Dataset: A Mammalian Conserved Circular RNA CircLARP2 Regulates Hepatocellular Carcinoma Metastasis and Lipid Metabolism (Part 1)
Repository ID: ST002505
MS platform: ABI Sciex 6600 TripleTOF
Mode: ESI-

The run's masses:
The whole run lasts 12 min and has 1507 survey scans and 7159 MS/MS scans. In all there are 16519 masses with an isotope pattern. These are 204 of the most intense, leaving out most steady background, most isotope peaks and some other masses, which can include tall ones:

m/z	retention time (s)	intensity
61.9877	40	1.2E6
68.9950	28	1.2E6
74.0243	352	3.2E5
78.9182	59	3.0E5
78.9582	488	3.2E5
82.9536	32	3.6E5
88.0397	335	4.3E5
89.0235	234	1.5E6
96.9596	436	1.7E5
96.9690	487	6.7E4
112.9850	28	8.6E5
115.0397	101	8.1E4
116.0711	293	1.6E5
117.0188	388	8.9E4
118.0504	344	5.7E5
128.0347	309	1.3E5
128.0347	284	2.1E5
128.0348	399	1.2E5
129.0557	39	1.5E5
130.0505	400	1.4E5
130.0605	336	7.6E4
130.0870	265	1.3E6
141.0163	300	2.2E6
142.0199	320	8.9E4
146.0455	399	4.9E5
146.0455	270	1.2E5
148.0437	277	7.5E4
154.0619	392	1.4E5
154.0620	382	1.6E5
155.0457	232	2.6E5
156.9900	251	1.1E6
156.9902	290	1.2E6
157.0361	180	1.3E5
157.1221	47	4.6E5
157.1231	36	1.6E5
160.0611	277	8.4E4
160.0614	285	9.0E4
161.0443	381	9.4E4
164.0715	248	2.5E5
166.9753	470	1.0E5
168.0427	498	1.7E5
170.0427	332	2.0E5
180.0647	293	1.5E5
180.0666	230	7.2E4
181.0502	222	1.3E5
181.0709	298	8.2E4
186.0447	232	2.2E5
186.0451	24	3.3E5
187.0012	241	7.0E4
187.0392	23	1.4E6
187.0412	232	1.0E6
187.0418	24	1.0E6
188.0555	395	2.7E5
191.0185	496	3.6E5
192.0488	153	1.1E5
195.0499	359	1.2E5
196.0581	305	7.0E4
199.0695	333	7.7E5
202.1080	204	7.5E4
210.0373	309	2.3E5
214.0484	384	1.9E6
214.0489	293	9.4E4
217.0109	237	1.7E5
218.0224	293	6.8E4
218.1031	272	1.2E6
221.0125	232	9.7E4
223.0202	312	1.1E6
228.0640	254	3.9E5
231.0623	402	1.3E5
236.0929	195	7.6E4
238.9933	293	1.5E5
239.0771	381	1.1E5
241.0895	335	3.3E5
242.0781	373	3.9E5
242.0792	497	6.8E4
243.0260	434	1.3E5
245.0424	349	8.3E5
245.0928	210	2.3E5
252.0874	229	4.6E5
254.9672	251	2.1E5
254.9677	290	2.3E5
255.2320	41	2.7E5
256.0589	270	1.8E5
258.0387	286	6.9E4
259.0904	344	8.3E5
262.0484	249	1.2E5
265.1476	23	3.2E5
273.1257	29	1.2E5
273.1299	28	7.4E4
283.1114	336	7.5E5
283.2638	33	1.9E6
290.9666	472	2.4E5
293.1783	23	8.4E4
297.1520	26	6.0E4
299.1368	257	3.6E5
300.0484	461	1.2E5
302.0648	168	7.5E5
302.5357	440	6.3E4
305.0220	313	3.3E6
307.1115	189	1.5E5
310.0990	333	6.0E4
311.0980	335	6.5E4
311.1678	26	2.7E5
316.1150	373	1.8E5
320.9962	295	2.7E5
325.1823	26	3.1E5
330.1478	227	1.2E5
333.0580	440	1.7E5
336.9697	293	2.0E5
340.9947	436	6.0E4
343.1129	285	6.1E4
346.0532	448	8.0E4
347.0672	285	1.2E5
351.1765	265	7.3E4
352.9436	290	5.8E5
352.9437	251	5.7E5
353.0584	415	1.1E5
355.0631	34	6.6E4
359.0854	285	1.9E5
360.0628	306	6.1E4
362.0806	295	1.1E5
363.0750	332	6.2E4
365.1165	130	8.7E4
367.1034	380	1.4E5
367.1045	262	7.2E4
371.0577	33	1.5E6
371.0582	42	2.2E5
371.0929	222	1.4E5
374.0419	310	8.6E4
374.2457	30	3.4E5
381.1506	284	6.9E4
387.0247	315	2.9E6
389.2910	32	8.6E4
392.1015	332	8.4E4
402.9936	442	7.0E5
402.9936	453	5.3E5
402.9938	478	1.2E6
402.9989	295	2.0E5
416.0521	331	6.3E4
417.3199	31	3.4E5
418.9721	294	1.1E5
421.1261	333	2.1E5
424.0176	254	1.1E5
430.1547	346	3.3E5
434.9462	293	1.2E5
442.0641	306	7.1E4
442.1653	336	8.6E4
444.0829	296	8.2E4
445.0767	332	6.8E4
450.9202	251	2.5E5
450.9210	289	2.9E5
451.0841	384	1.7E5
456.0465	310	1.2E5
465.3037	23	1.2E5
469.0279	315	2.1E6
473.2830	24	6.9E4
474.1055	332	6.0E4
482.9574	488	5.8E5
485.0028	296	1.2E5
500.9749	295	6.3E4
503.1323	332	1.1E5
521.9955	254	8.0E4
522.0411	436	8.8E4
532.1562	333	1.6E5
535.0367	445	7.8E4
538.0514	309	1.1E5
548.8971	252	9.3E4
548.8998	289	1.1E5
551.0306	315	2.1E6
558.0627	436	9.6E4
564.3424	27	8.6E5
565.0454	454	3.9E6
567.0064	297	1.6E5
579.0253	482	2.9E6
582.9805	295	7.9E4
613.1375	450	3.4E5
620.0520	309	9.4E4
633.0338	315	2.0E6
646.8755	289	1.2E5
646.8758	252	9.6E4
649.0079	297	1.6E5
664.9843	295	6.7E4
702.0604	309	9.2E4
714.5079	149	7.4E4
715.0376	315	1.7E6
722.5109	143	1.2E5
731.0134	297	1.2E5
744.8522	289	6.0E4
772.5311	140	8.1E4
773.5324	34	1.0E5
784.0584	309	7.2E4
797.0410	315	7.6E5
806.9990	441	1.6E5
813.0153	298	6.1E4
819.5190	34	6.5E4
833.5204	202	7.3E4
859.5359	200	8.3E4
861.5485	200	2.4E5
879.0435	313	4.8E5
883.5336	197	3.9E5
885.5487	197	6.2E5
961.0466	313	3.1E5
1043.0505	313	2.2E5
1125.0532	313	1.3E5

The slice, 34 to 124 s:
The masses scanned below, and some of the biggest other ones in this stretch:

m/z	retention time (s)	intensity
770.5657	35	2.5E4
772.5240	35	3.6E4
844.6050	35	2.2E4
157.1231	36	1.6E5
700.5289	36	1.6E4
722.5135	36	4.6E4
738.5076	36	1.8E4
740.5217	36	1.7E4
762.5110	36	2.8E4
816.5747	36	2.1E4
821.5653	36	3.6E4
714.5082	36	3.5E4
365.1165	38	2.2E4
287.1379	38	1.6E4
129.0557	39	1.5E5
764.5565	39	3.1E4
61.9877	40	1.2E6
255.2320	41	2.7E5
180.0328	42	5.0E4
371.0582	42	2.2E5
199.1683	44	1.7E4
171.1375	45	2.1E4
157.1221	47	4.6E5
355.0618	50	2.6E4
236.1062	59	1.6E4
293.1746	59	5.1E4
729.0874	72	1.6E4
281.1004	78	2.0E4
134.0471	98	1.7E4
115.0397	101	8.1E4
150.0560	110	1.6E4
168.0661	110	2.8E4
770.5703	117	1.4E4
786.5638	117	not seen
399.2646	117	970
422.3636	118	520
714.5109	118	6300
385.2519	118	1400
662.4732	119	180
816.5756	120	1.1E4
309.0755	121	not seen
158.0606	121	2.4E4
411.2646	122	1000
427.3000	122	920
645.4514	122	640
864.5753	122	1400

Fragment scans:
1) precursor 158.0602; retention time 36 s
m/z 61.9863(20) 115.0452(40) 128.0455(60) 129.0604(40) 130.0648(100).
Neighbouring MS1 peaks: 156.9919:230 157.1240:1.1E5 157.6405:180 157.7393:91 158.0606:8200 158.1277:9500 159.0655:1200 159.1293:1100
Losses from the precursor: CO to 130.0648. Composition C10H8NO-; not identified further. Some main peaks are unassigned, so the spectrum may be mixed. The spectrum may be mixed.

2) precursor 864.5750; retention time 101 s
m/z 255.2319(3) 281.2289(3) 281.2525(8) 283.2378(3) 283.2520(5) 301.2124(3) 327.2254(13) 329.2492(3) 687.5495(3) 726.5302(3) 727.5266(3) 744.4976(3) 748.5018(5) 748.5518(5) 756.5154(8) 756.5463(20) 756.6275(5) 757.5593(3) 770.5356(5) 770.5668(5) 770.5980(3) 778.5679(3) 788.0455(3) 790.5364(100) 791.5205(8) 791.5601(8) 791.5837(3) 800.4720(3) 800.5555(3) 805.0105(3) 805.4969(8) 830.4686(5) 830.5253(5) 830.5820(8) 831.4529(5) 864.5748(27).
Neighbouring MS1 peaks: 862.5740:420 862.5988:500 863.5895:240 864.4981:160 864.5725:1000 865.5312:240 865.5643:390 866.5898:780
Assigned product ions: 791.5205 C45H76O9P-, 790.5364 C45H77NO8P-, 756.5463 C42H79NO8P-. Probably PC 38:6, C46H80NO8P, as [M+CH3COO]-. (p = 0.75)

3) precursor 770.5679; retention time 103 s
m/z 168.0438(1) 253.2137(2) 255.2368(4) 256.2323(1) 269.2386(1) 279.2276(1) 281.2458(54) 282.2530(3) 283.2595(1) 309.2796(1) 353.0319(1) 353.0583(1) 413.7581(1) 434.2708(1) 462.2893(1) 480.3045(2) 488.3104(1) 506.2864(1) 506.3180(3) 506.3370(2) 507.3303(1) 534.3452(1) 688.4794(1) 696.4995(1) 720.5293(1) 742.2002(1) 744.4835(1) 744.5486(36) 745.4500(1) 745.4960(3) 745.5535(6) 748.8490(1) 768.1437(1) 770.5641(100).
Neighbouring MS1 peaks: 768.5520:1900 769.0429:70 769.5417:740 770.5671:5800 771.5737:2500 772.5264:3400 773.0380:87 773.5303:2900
Ion C43H81NO8P-, likely [M-H]- of C43H82NO8P; structure open. This scan alone may not settle the call. (p = 0.79)

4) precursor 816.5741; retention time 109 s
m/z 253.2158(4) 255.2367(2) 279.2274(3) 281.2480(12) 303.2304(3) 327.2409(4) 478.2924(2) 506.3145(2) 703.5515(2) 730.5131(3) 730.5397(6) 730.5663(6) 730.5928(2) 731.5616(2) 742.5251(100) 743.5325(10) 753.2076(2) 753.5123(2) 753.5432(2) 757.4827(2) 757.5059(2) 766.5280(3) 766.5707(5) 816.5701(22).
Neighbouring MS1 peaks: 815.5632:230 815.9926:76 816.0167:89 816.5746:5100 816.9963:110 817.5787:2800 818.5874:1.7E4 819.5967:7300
Elutes with scan 3, and the two masses fit one molecule, C43H82NO8P, as [M-H]- there and [M+HCOO]- here. The ion is then C44H83NO10P-.

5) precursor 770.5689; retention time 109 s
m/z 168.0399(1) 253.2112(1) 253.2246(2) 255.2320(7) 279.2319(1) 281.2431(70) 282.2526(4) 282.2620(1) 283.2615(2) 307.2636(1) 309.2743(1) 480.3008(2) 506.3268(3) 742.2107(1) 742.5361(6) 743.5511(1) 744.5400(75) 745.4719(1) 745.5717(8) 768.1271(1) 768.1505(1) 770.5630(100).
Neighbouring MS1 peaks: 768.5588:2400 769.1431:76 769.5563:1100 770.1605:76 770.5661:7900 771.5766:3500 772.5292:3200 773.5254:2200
Composition C43H81NO8P-; not identified further. This scan alone may not settle the call.

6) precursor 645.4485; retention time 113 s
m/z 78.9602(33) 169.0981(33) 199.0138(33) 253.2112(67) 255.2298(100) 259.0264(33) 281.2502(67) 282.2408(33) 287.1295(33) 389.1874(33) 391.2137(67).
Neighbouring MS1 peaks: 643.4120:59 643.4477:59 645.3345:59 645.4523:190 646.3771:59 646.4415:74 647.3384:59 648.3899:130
Fragment formulas: 287.1295 C17H19O4-, 255.2298 C16H31O2-, 169.0981 C6H18O3P-, 78.9602 O3P-. Ion C35H66O8P-, likely [M-H]- of C35H67O8P; structure open.

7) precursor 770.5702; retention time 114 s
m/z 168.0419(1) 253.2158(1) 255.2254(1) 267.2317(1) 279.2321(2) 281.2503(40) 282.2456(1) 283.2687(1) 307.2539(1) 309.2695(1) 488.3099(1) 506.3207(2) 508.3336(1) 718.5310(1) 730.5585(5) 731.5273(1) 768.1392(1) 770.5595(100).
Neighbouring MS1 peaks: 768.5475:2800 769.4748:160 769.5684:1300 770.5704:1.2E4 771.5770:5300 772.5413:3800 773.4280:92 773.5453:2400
Peaks explained: 506.3207 C25H49NO7P-, 279.2321 C18H31O2-. Composition C43H81NO8P-; not identified further.

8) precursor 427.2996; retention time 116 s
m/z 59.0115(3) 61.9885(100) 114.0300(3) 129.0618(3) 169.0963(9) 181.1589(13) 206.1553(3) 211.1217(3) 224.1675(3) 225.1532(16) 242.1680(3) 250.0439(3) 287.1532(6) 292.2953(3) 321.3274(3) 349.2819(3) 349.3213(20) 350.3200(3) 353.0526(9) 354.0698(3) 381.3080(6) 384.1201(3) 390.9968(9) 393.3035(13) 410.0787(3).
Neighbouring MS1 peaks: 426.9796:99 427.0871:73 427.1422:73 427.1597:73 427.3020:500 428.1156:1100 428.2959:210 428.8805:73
Candidate ion formulas, none certain: C23H43N2O3S- 0.15. The spectrum may be mixed.

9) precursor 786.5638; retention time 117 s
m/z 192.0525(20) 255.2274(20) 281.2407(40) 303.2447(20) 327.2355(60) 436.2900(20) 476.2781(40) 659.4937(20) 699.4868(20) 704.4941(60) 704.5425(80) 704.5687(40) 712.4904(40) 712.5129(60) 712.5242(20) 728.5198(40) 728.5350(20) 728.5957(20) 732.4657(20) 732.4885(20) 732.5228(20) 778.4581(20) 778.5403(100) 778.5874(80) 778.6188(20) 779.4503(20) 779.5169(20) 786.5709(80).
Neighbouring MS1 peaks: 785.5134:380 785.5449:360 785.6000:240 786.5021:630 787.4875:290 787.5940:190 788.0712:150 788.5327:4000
Best ion formula, uncertain: C43H81NO9P-.

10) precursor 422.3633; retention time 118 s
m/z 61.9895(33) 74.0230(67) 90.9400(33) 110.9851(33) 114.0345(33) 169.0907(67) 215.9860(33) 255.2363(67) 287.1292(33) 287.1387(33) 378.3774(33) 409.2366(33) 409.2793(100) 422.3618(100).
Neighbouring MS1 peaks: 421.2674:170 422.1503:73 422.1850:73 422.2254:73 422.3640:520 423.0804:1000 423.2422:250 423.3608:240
Best ion formula, uncertain: C26H48NO3-. This scan alone may not settle the call. The spectrum may be mixed.

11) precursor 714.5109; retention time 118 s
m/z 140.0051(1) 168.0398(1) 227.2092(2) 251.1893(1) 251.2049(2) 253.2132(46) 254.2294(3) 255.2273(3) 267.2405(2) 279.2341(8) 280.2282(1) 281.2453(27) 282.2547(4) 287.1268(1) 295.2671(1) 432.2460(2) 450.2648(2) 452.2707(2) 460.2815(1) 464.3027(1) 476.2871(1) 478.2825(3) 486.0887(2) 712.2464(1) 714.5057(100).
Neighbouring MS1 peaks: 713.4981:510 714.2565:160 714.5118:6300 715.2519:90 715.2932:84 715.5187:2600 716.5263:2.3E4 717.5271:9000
Best ion formula, uncertain: C39H73NO8P-. This scan alone may not settle the call.

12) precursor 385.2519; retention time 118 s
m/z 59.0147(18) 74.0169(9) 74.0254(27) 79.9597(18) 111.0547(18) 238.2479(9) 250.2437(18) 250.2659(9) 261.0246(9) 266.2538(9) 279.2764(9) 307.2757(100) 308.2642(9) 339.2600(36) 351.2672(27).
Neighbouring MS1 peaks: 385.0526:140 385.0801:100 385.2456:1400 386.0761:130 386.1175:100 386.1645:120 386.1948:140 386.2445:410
Ion C20H37N2O3S-, likely [M-H]- of C20H38N2O3S; structure open. This scan alone may not settle the call. (p = 0.80)

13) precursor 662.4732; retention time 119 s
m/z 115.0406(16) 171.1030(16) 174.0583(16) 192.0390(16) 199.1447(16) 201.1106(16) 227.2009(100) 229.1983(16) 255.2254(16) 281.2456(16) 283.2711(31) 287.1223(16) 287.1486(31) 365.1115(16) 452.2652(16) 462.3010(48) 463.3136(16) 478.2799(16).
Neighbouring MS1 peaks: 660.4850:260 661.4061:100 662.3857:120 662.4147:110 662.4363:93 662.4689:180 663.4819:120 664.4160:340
Best ion formula, uncertain: C35H69NO8P-. (p = 0.78) Likely class: Glycerophospholipids. The spectrum may be mixed.

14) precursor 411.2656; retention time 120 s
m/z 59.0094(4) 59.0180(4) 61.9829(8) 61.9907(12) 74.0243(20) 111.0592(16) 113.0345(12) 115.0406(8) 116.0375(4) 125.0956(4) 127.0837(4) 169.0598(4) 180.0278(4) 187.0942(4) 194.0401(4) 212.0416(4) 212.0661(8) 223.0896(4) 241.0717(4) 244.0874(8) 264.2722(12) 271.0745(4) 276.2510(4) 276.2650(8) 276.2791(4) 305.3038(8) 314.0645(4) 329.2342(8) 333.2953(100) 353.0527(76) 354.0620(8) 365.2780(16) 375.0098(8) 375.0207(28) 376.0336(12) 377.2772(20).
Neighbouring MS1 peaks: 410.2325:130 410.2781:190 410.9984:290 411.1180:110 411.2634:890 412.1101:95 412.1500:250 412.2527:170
Losses from the precursor: H2S to 377.2772. By mass alone: 113.0345 C4H5N2O2-, 74.0243 C2H4NO2-. Possible markers: 74.0243 (glycinate).

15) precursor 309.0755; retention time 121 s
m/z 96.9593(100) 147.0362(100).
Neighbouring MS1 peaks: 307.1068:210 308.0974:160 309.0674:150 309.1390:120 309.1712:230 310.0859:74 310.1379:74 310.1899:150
Best ion formula, uncertain: C18H13O5-. This scan alone may not settle the call.

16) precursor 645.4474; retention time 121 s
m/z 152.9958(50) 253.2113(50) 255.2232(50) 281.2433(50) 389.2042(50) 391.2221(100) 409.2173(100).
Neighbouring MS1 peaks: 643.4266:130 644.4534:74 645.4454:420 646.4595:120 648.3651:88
Composition C35H66O8P-; not identified further.

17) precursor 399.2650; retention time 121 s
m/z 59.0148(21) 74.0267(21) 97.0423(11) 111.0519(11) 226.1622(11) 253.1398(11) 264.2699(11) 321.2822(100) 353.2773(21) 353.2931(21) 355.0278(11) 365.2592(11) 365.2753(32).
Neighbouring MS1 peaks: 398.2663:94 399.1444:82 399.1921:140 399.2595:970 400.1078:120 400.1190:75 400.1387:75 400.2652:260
Losses from the precursor: H2S to 365.2753. By mass alone: 59.0148 C2H3O2-.

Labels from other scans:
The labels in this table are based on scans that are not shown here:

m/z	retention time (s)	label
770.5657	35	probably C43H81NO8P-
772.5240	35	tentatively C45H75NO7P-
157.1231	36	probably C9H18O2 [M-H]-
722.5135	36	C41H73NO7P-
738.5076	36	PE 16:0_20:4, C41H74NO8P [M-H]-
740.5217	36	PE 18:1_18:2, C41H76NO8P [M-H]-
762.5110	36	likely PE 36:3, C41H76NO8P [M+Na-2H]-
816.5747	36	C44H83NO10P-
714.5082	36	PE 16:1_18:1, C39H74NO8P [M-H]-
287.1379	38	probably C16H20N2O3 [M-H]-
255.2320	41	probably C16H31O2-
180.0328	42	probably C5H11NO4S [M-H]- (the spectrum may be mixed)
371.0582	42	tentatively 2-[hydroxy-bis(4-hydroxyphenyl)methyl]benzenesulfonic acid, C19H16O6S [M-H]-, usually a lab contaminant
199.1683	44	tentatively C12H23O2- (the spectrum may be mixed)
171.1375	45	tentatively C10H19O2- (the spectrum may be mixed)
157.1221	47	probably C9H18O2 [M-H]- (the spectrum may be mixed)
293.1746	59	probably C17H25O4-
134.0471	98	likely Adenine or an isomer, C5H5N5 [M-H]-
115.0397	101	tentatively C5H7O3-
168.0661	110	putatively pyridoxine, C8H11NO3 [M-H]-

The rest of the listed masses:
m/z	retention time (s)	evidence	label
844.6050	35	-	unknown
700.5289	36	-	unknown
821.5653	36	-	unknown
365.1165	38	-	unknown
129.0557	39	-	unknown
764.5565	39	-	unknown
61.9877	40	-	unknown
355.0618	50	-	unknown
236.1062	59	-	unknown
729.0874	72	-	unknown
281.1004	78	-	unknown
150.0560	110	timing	probably [M-H-H2O]- of the molecule that gives 168.0661 (putatively pyridoxine)
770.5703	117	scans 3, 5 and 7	probably C43H82NO8P [M-H]-
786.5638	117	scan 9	tentatively C43H81NO9P- (not in the survey scan, so doubtful)
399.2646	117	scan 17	unknown
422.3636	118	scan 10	tentatively C26H48NO3- (the spectrum may be mixed)
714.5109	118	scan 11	tentatively C39H73NO8P-
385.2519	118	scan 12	probably C20H38N2O3S [M-H]-
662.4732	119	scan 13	tentatively C35H69NO8P- (the spectrum may be mixed)
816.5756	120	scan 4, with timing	probably [M+HCOO]- of the molecule that gives 770.5703 (C43H82NO8P)
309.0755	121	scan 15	tentatively C18H13O5- (not in the survey scan, so doubtful)
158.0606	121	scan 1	probably C10H8NO- (the spectrum may be mixed)
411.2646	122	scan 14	unknown
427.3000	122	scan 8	unknown
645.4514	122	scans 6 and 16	probably C35H67O8P [M-H]-
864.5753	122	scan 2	likely PC 38:6, C46H80NO8P [M+CH3COO]-

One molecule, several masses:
- At 110 s, 2 masses probably come from one molecule, putatively pyridoxine (C8H11NO3): 168.0661 [M-H]- and 150.0560 [M-H-H2O]-.
- At 117 s, 2 masses probably come from one molecule, C43H82NO8P: 770.5703 [M-H]- and 816.5756 [M+HCOO]-.